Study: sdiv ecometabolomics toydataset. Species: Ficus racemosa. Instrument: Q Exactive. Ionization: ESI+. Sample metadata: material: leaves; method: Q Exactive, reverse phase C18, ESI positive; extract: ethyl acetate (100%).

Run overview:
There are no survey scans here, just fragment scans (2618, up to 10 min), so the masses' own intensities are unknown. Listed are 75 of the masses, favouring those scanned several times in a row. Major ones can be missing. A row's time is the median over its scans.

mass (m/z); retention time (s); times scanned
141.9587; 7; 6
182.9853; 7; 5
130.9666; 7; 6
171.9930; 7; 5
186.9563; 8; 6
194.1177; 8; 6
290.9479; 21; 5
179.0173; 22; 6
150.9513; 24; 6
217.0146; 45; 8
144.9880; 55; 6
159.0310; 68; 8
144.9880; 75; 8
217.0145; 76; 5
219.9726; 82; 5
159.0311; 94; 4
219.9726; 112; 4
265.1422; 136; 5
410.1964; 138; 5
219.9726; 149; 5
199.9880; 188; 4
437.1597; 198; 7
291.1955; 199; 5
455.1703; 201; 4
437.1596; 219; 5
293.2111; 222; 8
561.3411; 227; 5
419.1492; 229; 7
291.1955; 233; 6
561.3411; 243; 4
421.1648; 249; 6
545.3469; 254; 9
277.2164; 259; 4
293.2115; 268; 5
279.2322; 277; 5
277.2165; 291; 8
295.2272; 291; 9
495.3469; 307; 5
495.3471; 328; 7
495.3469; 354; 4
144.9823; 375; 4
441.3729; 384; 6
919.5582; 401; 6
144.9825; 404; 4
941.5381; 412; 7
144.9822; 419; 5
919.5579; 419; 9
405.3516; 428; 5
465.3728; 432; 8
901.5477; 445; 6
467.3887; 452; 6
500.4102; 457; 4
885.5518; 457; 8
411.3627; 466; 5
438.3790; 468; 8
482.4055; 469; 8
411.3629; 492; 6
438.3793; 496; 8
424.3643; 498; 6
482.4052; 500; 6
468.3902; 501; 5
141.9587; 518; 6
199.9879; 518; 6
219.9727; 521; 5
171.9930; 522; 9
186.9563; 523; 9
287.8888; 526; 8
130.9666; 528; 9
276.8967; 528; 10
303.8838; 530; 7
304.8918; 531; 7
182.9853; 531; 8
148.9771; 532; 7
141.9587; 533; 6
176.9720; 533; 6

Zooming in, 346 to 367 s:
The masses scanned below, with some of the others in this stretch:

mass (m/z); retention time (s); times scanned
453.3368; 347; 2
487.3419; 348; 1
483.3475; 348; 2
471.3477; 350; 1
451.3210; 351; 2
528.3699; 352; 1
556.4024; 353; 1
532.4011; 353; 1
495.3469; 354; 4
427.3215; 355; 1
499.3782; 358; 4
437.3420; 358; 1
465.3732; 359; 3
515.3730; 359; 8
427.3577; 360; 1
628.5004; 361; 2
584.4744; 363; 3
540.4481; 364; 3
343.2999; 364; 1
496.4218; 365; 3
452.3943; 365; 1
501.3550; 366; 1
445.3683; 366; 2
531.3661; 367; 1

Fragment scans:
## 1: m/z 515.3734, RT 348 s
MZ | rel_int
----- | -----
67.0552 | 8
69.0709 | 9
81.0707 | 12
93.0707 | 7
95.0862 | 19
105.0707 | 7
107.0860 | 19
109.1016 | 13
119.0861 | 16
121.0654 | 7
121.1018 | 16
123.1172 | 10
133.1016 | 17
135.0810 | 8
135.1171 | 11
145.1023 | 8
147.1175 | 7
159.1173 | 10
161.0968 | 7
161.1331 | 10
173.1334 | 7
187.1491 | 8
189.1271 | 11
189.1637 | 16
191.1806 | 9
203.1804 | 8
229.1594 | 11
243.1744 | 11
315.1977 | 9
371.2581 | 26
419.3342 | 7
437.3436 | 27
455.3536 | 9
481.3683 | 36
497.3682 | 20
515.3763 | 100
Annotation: C32H51O5+; most likely C32H50O5 as [M+H]+. No structure assigned. Likely class: Prenol lipids.
Assigned peaks: m/z 67.0552 C5H7+ | m/z 69.0709 C5H9+ | m/z 81.0707 C6H9+ | m/z 93.0707 C7H9+ | m/z 95.0862 C7H11+ | m/z 105.0707 C8H9+ | m/z 107.0860 C8H11+ | m/z 109.1016 C8H13+ | m/z 119.0861 C9H11+ | m/z 121.0654 C8H9O+ | m/z 123.1172 C9H15+ | m/z 135.0810 C9H11O+ | m/z 135.1171 C10H15+ | m/z 145.1023 C11H13+ | m/z 147.1175 C11H15+ | m/z 159.1173 C12H15+ | m/z 161.0968 C11H13O+ | m/z 161.1331 C12H17+ | m/z 173.1334 C13H17+ | m/z 187.1491 C14H19+ | m/z 189.1637 C14H21+ | m/z 191.1806 C14H23+ | m/z 203.1804 C15H23+ | m/z 229.1594 C16H21O+ | m/z 315.1977 C20H27O3+ | m/z 437.3436 C30H45O2+ | m/z 455.3536 C30H47O3+ | m/z 515.3763 precursor

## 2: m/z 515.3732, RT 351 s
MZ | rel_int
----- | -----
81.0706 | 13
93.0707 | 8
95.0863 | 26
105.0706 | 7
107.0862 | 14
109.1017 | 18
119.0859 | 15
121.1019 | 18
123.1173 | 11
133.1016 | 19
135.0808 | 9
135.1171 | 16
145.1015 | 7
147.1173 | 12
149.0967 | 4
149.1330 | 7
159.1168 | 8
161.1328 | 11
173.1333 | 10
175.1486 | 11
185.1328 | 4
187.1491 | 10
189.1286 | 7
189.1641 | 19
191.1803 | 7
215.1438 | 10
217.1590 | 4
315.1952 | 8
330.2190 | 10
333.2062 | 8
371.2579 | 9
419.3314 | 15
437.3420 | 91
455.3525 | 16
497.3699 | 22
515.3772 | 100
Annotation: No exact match. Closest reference: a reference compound, CC(=O)OC(C)(C)C1CCC(C)(C2CCC3(C)C2CCC2C4(C)CCC(=O)C(C)(C)C4CCC23C)O1 ([M+H]+ 501.3938), shifted by +13.9793 (+O -H2). Ion C32H51O5+, neutral C32H50O5. The formula is firmer than the structure.
Assigned peaks: m/z 81.0706 C6H9+ | m/z 93.0707 C7H9+ | m/z 95.0863 C7H11+ | m/z 105.0706 C8H9+ | m/z 107.0862 C8H11+ | m/z 109.1017 C8H13+ | m/z 119.0859 C9H11+ | m/z 123.1173 C9H15+ | m/z 135.0808 C9H11O+ | m/z 135.1171 C10H15+ | m/z 145.1015 C11H13+ | m/z 147.1173 C11H15+ | m/z 149.0967 C10H13O+ | m/z 149.1330 C11H17+ | m/z 159.1168 C12H15+ | m/z 161.1328 C12H17+ | m/z 173.1333 C13H17+ | m/z 175.1486 C13H19+ | m/z 187.1491 C14H19+ | m/z 189.1286 C13H17O+ | m/z 189.1641 C14H21+ | m/z 215.1438 C15H19O+ | m/z 217.1590 C15H21O+ | m/z 437.3420 C30H45O2+ | m/z 455.3525 C30H47O3+ | m/z 515.3772 precursor

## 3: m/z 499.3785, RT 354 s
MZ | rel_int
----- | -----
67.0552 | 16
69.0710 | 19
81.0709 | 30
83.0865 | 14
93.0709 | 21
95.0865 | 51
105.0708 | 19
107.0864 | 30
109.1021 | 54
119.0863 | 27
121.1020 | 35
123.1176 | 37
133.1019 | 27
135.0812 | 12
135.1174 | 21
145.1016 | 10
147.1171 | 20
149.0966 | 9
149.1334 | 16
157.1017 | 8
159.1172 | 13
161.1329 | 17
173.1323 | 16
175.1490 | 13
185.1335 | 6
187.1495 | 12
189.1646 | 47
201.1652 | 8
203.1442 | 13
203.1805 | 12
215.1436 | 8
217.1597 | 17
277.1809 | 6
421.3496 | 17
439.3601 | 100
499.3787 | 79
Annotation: Ion formula C32H51O4+; adduct and structure open. Likely class: Prenol lipids.
Assigned peaks: m/z 67.0552 C5H7+ | m/z 69.0710 C5H9+ | m/z 81.0709 C6H9+ | m/z 83.0865 C6H11+ | m/z 93.0709 C7H9+ | m/z 95.0865 C7H11+ | m/z 105.0708 C8H9+ | m/z 107.0864 C8H11+ | m/z 109.1021 C8H13+ | m/z 119.0863 C9H11+ | m/z 123.1176 C9H15+ | m/z 135.0812 C9H11O+ | m/z 135.1174 C10H15+ | m/z 145.1016 C11H13+ | m/z 147.1171 C11H15+ | m/z 149.0966 C10H13O+ | m/z 149.1334 C11H17+ | m/z 157.1017 C12H13+ | m/z 159.1172 C12H15+ | m/z 161.1329 C12H17+ | m/z 173.1323 C13H17+ | m/z 175.1490 C13H19+ | m/z 185.1335 C14H17+ | m/z 187.1495 C14H19+ | m/z 189.1646 C14H21+ | m/z 201.1652 C15H21+ | m/z 203.1442 C14H19O+ | m/z 203.1805 C15H23+ | m/z 215.1436 C15H19O+ | m/z 217.1597 C15H21O+ | m/z 277.1809 C17H25O3+ | m/z 421.3496 C30H45O+ | m/z 439.3601 C30H47O2+ | m/z 499.3787 precursor

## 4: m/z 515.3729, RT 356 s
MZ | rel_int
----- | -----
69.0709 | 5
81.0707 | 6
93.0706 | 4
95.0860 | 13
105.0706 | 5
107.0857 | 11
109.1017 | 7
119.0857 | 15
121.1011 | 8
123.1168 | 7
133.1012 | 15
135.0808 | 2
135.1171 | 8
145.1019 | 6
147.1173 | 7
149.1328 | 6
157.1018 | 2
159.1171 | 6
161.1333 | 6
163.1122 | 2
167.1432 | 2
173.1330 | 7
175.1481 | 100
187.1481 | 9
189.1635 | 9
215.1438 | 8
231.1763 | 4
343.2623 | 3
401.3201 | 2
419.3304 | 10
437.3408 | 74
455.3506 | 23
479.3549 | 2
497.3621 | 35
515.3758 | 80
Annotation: C32H51O5+; most likely C32H50O5 as [M+H]+. No structure assigned. Likely class: Prenol lipids.
Assigned peaks: m/z 69.0709 C5H9+ | m/z 81.0707 C6H9+ | m/z 93.0706 C7H9+ | m/z 95.0860 C7H11+ | m/z 105.0706 C8H9+ | m/z 107.0857 C8H11+ | m/z 109.1017 C8H13+ | m/z 119.0857 C9H11+ | m/z 123.1168 C9H15+ | m/z 135.1171 C10H15+ | m/z 145.1019 C11H13+ | m/z 147.1173 C11H15+ | m/z 149.1328 C11H17+ | m/z 159.1171 C12H15+ | m/z 161.1333 C12H17+ | m/z 173.1330 C13H17+ | m/z 175.1481 C13H19+ | m/z 187.1481 C14H19+ | m/z 215.1438 C15H19O+ | m/z 231.1763 C16H23O+ | m/z 515.3758 precursor

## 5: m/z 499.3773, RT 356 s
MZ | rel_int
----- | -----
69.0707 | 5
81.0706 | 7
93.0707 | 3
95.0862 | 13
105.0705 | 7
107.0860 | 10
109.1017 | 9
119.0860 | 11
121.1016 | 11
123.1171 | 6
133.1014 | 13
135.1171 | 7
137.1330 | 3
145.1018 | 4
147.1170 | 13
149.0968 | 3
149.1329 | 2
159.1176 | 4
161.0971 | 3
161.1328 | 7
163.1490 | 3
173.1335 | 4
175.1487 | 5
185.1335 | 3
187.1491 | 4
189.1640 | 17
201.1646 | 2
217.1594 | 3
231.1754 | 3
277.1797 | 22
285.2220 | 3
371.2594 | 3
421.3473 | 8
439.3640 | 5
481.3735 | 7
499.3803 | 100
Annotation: Ion formula C32H51O4+; adduct and structure open. Likely class: Prenol lipids.
Assigned peaks: m/z 69.0707 C5H9+ | m/z 81.0706 C6H9+ | m/z 93.0707 C7H9+ | m/z 95.0862 C7H11+ | m/z 105.0705 C8H9+ | m/z 107.0860 C8H11+ | m/z 109.1017 C8H13+ | m/z 119.0860 C9H11+ | m/z 123.1171 C9H15+ | m/z 135.1171 C10H15+ | m/z 137.1330 C10H17+ | m/z 145.1018 C11H13+ | m/z 147.1170 C11H15+ | m/z 149.0968 C10H13O+ | m/z 149.1329 C11H17+ | m/z 159.1176 C12H15+ | m/z 161.0971 C11H13O+ | m/z 161.1328 C12H17+ | m/z 163.1490 C12H19+ | m/z 173.1335 C13H17+ | m/z 175.1487 C13H19+ | m/z 185.1335 C14H17+ | m/z 187.1491 C14H19+ | m/z 189.1640 C14H21+ | m/z 201.1646 C15H21+ | m/z 217.1594 C15H21O+ | m/z 231.1754 C16H23O+ | m/z 285.2220 C20H29O+ | m/z 371.2594 C24H35O3+ | m/z 421.3473 C30H45O+ | m/z 499.3803 precursor

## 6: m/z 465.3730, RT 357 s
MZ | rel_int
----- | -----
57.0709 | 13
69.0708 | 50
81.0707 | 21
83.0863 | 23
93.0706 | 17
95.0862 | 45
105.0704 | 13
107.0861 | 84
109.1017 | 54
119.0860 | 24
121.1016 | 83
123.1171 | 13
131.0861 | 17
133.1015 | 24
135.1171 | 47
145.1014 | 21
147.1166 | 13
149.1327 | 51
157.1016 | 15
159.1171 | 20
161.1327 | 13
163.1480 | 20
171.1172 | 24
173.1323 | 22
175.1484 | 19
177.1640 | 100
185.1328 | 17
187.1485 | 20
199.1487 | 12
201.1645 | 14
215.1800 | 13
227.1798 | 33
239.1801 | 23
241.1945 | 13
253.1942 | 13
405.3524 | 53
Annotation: Ion formula C32H49O2+; adduct and structure open.
Assigned peaks: m/z 57.0709 C4H9+ | m/z 69.0708 C5H9+ | m/z 81.0707 C6H9+ | m/z 83.0863 C6H11+ | m/z 93.0706 C7H9+ | m/z 95.0862 C7H11+ | m/z 105.0704 C8H9+ | m/z 107.0861 C8H11+ | m/z 109.1017 C8H13+ | m/z 119.0860 C9H11+ | m/z 123.1171 C9H15+ | m/z 131.0861 C10H11+ | m/z 135.1171 C10H15+ | m/z 145.1014 C11H13+ | m/z 147.1166 C11H15+ | m/z 149.1327 C11H17+ | m/z 157.1016 C12H13+ | m/z 159.1171 C12H15+ | m/z 161.1327 C12H17+ | m/z 163.1480 C12H19+ | m/z 171.1172 C13H15+ | m/z 173.1323 C13H17+ | m/z 175.1484 C13H19+ | m/z 177.1640 C13H21+ | m/z 185.1328 C14H17+ | m/z 187.1485 C14H19+ | m/z 199.1487 C15H19+ | m/z 201.1645 C15H21+ | m/z 215.1800 C16H23+ | m/z 227.1798 C17H23+ | m/z 239.1801 C18H23+ | m/z 405.3524 C30H45+

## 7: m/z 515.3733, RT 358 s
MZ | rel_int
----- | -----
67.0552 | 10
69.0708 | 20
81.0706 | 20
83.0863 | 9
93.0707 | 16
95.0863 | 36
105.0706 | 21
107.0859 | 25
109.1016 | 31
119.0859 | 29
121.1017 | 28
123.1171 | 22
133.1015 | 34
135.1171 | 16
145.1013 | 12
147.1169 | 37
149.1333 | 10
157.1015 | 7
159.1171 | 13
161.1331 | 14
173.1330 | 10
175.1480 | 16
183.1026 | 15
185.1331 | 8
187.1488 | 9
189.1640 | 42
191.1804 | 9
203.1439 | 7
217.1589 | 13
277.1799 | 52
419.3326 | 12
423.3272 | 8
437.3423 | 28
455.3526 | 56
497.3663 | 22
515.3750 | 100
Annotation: Ion formula C32H51O5+; adduct and structure open. Likely class: Prenol lipids.
Assigned peaks: m/z 67.0552 C5H7+ | m/z 69.0708 C5H9+ | m/z 81.0706 C6H9+ | m/z 83.0863 C6H11+ | m/z 93.0707 C7H9+ | m/z 95.0863 C7H11+ | m/z 105.0706 C8H9+ | m/z 107.0859 C8H11+ | m/z 109.1016 C8H13+ | m/z 119.0859 C9H11+ | m/z 123.1171 C9H15+ | m/z 135.1171 C10H15+ | m/z 145.1013 C11H13+ | m/z 147.1169 C11H15+ | m/z 149.1333 C11H17+ | m/z 157.1015 C12H13+ | m/z 159.1171 C12H15+ | m/z 161.1331 C12H17+ | m/z 173.1330 C13H17+ | m/z 175.1480 C13H19+ | m/z 183.1026 C10H15O3+ | m/z 185.1331 C14H17+ | m/z 187.1488 C14H19+ | m/z 189.1640 C14H21+ | m/z 191.1804 C14H23+ | m/z 203.1439 C14H19O+ | m/z 217.1589 C15H21O+ | m/z 419.3326 C30H43O+ | m/z 423.3272 C29H43O2+ | m/z 437.3423 C30H45O2+ | m/z 455.3526 C30H47O3+ | m/z 497.3663 C32H49O4+ | m/z 515.3750 precursor

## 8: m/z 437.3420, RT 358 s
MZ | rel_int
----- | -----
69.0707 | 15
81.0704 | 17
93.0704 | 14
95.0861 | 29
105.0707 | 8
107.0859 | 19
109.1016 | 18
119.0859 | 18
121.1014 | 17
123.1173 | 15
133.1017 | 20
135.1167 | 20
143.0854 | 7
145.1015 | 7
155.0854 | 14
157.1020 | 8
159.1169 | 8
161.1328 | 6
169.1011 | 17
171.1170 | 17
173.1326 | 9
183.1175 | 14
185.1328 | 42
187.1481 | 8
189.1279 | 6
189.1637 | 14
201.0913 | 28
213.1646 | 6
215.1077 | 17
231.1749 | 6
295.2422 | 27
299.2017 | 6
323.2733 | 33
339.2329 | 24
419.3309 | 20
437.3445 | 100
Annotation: Ion formula C30H45O2+; adduct and structure open.
Assigned peaks: m/z 69.0707 C5H9+ | m/z 81.0704 C6H9+ | m/z 93.0704 C7H9+ | m/z 95.0861 C7H11+ | m/z 105.0707 C8H9+ | m/z 107.0859 C8H11+ | m/z 109.1016 C8H13+ | m/z 119.0859 C9H11+ | m/z 123.1173 C9H15+ | m/z 135.1167 C10H15+ | m/z 143.0854 C11H11+ | m/z 145.1015 C11H13+ | m/z 155.0854 C12H11+ | m/z 157.1020 C12H13+ | m/z 159.1169 C12H15+ | m/z 161.1328 C12H17+ | m/z 169.1011 C13H13+ | m/z 171.1170 C13H15+ | m/z 173.1326 C13H17+ | m/z 183.1175 C14H15+ | m/z 185.1328 C14H17+ | m/z 187.1481 C14H19+ | m/z 189.1279 C13H17O+ | m/z 189.1637 C14H21+ | m/z 201.0913 C13H13O2+ | m/z 213.1646 C16H21+ | m/z 215.1077 C14H15O2+ | m/z 231.1749 C16H23O+ | m/z 299.2017 C20H27O2+ | m/z 339.2329 C23H31O2+ | m/z 437.3445 precursor

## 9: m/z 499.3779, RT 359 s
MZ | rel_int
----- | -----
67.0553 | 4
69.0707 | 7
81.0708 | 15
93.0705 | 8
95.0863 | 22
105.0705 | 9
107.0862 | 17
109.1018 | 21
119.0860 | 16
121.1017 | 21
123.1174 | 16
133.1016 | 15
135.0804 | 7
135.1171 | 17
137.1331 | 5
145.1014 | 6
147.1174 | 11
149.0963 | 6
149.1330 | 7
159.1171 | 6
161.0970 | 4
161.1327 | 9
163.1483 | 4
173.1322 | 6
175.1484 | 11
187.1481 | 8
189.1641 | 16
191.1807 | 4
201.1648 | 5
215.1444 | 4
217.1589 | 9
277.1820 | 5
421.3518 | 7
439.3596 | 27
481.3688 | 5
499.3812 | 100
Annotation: Ion formula C32H51O4+; adduct and structure open. Likely class: Prenol lipids.
Assigned peaks: m/z 67.0553 C5H7+ | m/z 69.0707 C5H9+ | m/z 81.0708 C6H9+ | m/z 93.0705 C7H9+ | m/z 95.0863 C7H11+ | m/z 105.0705 C8H9+ | m/z 107.0862 C8H11+ | m/z 109.1018 C8H13+ | m/z 119.0860 C9H11+ | m/z 123.1174 C9H15+ | m/z 135.0804 C9H11O+ | m/z 135.1171 C10H15+ | m/z 137.1331 C10H17+ | m/z 145.1014 C11H13+ | m/z 147.1174 C11H15+ | m/z 149.0963 C10H13O+ | m/z 149.1330 C11H17+ | m/z 159.1171 C12H15+ | m/z 161.0970 C11H13O+ | m/z 161.1327 C12H17+ | m/z 163.1483 C12H19+ | m/z 175.1484 C13H19+ | m/z 187.1481 C14H19+ | m/z 189.1641 C14H21+ | m/z 191.1807 C14H23+ | m/z 201.1648 C15H21+ | m/z 215.1444 C15H19O+ | m/z 217.1589 C15H21O+ | m/z 277.1820 C17H25O3+ | m/z 439.3596 C30H47O2+ | m/z 481.3688 C32H49O3+ | m/z 499.3812 precursor

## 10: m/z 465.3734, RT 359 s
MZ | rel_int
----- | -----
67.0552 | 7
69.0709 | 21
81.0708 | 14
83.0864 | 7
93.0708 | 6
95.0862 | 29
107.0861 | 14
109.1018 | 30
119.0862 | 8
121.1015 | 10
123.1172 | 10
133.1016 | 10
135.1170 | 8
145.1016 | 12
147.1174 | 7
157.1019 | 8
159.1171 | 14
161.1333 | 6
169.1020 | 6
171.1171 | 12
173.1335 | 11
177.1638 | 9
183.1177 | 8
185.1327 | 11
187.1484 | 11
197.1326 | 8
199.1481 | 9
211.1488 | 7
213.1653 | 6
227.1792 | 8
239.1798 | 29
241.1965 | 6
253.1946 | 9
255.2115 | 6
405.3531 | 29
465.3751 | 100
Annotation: Ion formula C32H49O2+; adduct and structure open.
Assigned peaks: m/z 67.0552 C5H7+ | m/z 69.0709 C5H9+ | m/z 81.0708 C6H9+ | m/z 83.0864 C6H11+ | m/z 93.0708 C7H9+ | m/z 95.0862 C7H11+ | m/z 107.0861 C8H11+ | m/z 109.1018 C8H13+ | m/z 119.0862 C9H11+ | m/z 123.1172 C9H15+ | m/z 135.1170 C10H15+ | m/z 145.1016 C11H13+ | m/z 147.1174 C11H15+ | m/z 157.1019 C12H13+ | m/z 159.1171 C12H15+ | m/z 161.1333 C12H17+ | m/z 169.1020 C13H13+ | m/z 171.1171 C13H15+ | m/z 173.1335 C13H17+ | m/z 177.1638 C13H21+ | m/z 183.1177 C14H15+ | m/z 185.1327 C14H17+ | m/z 187.1484 C14H19+ | m/z 197.1326 C15H17+ | m/z 199.1481 C15H19+ | m/z 211.1488 C16H19+ | m/z 213.1653 C16H21+ | m/z 239.1798 C18H23+ | m/z 241.1965 C18H25+ | m/z 255.2115 C19H27+ | m/z 405.3531 C30H45+ | m/z 465.3751 precursor

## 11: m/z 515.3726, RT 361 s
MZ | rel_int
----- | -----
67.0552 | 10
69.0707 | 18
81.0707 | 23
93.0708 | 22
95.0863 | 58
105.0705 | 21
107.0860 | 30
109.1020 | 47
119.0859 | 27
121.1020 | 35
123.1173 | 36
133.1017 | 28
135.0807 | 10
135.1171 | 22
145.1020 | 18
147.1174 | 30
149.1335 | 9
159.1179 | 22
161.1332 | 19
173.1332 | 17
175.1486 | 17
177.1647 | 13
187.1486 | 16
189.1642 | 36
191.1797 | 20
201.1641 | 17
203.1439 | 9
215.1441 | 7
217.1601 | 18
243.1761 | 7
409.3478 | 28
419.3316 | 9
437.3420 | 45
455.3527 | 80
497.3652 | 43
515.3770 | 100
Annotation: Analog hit: 2a-Acetoxy-3,22-stictandione | CC(=O)OC1CC2(C)C(CCC3(C)C2CCC2C4(C)CCC(C)(C)C(=O)C4CCC23C)C(C)(C)C1=O | [M+H]+ | delta +15.9949 | +O. Likely C32H50O5, observed as [M+H]+. Suggests an extra oxygen (hydroxylated or oxidized form). The scaffold is a hypothesis.
Assigned peaks: m/z 67.0552 C5H7+ | m/z 69.0707 C5H9+ | m/z 81.0707 C6H9+ | m/z 93.0708 C7H9+ | m/z 95.0863 C7H11+ | m/z 105.0705 C8H9+ | m/z 107.0860 C8H11+ | m/z 109.1020 C8H13+ | m/z 119.0859 C9H11+ | m/z 123.1173 C9H15+ | m/z 135.0807 C9H11O+ | m/z 135.1171 C10H15+ | m/z 145.1020 C11H13+ | m/z 147.1174 C11H15+ | m/z 149.1335 C11H17+ | m/z 159.1179 C12H15+ | m/z 161.1332 C12H17+ | m/z 173.1332 C13H17+ | m/z 175.1486 C13H19+ | m/z 177.1647 C13H21+ | m/z 187.1486 C14H19+ | m/z 189.1642 C14H21+ | m/z 191.1797 C14H23+ | m/z 201.1641 C15H21+ | m/z 203.1439 C14H19O+ | m/z 215.1441 C15H19O+ | m/z 217.1601 C15H21O+ | m/z 437.3420 C30H45O2+ | m/z 455.3527 C30H47O3+ | m/z 515.3770 precursor

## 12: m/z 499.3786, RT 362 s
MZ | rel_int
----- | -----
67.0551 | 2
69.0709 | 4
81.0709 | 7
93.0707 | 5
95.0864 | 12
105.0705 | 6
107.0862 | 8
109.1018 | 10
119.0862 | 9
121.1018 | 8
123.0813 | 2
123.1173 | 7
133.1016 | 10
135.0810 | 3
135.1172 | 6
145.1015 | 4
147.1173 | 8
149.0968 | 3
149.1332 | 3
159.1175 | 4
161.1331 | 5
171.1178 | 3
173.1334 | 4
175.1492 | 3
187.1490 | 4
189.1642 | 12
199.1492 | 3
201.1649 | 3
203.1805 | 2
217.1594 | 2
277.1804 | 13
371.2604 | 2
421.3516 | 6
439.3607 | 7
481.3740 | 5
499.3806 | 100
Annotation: Ion formula C32H51O4+; adduct and structure open. Likely class: Prenol lipids.
Assigned peaks: m/z 67.0551 C5H7+ | m/z 69.0709 C5H9+ | m/z 81.0709 C6H9+ | m/z 93.0707 C7H9+ | m/z 95.0864 C7H11+ | m/z 105.0705 C8H9+ | m/z 107.0862 C8H11+ | m/z 109.1018 C8H13+ | m/z 119.0862 C9H11+ | m/z 123.0813 C8H11O+ | m/z 123.1173 C9H15+ | m/z 135.0810 C9H11O+ | m/z 135.1172 C10H15+ | m/z 145.1015 C11H13+ | m/z 147.1173 C11H15+ | m/z 149.0968 C10H13O+ | m/z 149.1332 C11H17+ | m/z 159.1175 C12H15+ | m/z 161.1331 C12H17+ | m/z 171.1178 C13H15+ | m/z 173.1334 C13H17+ | m/z 175.1492 C13H19+ | m/z 187.1490 C14H19+ | m/z 189.1642 C14H21+ | m/z 199.1492 C15H19+ | m/z 201.1649 C15H21+ | m/z 203.1805 C15H23+ | m/z 217.1594 C15H21O+ | m/z 277.1804 C17H25O3+ | m/z 371.2604 C24H35O3+ | m/z 499.3806 precursor

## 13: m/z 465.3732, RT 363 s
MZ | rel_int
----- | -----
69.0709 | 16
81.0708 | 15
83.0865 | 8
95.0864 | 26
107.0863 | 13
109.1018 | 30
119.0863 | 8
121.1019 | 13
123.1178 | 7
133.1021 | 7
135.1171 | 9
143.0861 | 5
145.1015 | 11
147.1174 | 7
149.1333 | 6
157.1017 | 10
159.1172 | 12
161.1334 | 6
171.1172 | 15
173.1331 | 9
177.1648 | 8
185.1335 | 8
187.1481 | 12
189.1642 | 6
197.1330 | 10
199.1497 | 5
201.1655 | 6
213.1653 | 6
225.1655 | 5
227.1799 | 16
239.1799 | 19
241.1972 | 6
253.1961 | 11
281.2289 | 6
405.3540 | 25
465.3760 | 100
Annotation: Ion formula C32H49O2+; adduct and structure open.
Assigned peaks: m/z 69.0709 C5H9+ | m/z 81.0708 C6H9+ | m/z 83.0865 C6H11+ | m/z 95.0864 C7H11+ | m/z 107.0863 C8H11+ | m/z 109.1018 C8H13+ | m/z 119.0863 C9H11+ | m/z 123.1178 C9H15+ | m/z 135.1171 C10H15+ | m/z 143.0861 C11H11+ | m/z 145.1015 C11H13+ | m/z 147.1174 C11H15+ | m/z 149.1333 C11H17+ | m/z 157.1017 C12H13+ | m/z 159.1172 C12H15+ | m/z 161.1334 C12H17+ | m/z 171.1172 C13H15+ | m/z 173.1331 C13H17+ | m/z 177.1648 C13H21+ | m/z 185.1335 C14H17+ | m/z 187.1481 C14H19+ | m/z 189.1642 C14H21+ | m/z 197.1330 C15H17+ | m/z 199.1497 C15H19+ | m/z 201.1655 C15H21+ | m/z 213.1653 C16H21+ | m/z 225.1655 C17H21+ | m/z 227.1799 C17H23+ | m/z 239.1799 C18H23+ | m/z 253.1961 C19H25+ | m/z 405.3540 C30H45+ | m/z 465.3760 precursor

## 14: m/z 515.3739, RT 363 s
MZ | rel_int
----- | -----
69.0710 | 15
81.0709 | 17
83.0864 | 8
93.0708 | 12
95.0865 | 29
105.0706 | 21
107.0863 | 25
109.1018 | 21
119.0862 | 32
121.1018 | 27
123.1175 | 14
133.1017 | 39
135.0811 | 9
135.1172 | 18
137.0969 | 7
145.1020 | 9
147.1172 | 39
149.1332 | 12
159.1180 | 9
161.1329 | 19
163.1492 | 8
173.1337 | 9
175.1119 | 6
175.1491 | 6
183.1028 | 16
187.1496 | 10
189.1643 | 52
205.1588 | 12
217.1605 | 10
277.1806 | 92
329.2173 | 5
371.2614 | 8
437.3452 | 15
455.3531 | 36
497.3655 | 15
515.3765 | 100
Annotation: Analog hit: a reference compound | CC(=O)OC(C)(C)C1CCC(C)(C2CCC3(C)C2CCC2C4(C)CCC(=O)C(C)(C)C4CCC23C)O1 | [M+H]+ | delta +13.9793 | +O -H2. So [M+H]+ of C32H50O5. Treat the relationship as a lead only.
Assigned peaks: m/z 69.0710 C5H9+ | m/z 81.0709 C6H9+ | m/z 83.0864 C6H11+ | m/z 93.0708 C7H9+ | m/z 95.0865 C7H11+ | m/z 105.0706 C8H9+ | m/z 107.0863 C8H11+ | m/z 109.1018 C8H13+ | m/z 119.0862 C9H11+ | m/z 123.1175 C9H15+ | m/z 135.0811 C9H11O+ | m/z 135.1172 C10H15+ | m/z 137.0969 C9H13O+ | m/z 145.1020 C11H13+ | m/z 147.1172 C11H15+ | m/z 149.1332 C11H17+ | m/z 159.1180 C12H15+ | m/z 161.1329 C12H17+ | m/z 163.1492 C12H19+ | m/z 173.1337 C13H17+ | m/z 175.1119 C12H15O+ | m/z 175.1491 C13H19+ | m/z 187.1496 C14H19+ | m/z 189.1643 C14H21+ | m/z 205.1588 C14H21O+ | m/z 217.1605 C15H21O+ | m/z 455.3531 C30H47O3+ | m/z 497.3655 C32H49O4+ | m/z 515.3765 precursor

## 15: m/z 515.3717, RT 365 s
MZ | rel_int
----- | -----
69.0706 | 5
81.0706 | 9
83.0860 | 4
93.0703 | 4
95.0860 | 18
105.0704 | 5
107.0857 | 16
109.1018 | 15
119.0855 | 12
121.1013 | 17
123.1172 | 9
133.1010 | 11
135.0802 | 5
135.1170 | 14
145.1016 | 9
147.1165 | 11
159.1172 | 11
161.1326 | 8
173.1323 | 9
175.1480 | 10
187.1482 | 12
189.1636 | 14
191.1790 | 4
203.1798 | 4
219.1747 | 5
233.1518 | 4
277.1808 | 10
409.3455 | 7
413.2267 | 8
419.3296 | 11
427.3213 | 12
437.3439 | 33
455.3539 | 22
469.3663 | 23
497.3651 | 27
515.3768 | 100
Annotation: C32H51O5+; most likely C32H50O5 as [M+H]+. No structure assigned. Likely class: Prenol lipids.
Assigned peaks: m/z 69.0706 C5H9+ | m/z 81.0706 C6H9+ | m/z 83.0860 C6H11+ | m/z 93.0703 C7H9+ | m/z 95.0860 C7H11+ | m/z 105.0704 C8H9+ | m/z 107.0857 C8H11+ | m/z 109.1018 C8H13+ | m/z 119.0855 C9H11+ | m/z 123.1172 C9H15+ | m/z 135.0802 C9H11O+ | m/z 135.1170 C10H15+ | m/z 145.1016 C11H13+ | m/z 147.1165 C11H15+ | m/z 159.1172 C12H15+ | m/z 161.1326 C12H17+ | m/z 173.1323 C13H17+ | m/z 175.1480 C13H19+ | m/z 187.1482 C14H19+ | m/z 203.1798 C15H23+ | m/z 219.1747 C15H23O+ | m/z 277.1808 C17H25O3+ | m/z 427.3213 C28H43O3+ | m/z 437.3439 C30H45O2+ | m/z 455.3539 C30H47O3+ | m/z 497.3651 C32H49O4+ | m/z 515.3768 precursor

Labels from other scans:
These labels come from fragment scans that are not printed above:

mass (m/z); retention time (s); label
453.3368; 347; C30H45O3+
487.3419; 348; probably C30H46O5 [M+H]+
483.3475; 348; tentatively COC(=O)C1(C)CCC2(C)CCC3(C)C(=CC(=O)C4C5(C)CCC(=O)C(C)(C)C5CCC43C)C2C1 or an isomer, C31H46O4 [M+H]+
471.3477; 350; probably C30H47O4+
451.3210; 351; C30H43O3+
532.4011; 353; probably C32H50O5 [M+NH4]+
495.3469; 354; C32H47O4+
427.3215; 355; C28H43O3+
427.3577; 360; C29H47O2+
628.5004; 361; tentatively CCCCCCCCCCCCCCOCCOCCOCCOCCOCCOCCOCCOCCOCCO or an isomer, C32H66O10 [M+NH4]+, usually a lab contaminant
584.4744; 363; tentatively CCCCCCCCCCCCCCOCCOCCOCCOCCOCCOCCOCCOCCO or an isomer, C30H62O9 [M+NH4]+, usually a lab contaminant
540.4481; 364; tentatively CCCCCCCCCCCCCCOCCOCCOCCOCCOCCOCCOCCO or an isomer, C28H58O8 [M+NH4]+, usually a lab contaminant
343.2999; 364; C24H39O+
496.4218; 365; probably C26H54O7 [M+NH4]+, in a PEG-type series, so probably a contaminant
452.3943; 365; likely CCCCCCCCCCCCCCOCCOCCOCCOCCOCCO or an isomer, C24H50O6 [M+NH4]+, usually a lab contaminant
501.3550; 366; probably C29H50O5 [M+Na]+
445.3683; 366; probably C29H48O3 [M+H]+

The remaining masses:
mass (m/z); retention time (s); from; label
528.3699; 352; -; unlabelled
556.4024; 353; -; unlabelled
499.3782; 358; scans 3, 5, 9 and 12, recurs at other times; C32H51O4+ (perhaps background, or a peak's tail)
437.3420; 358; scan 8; C30H45O2+
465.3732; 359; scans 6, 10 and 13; C32H49O2+
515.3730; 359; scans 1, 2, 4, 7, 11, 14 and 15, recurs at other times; probably C32H50O5 [M+H]+ (perhaps background, or a peak's tail)
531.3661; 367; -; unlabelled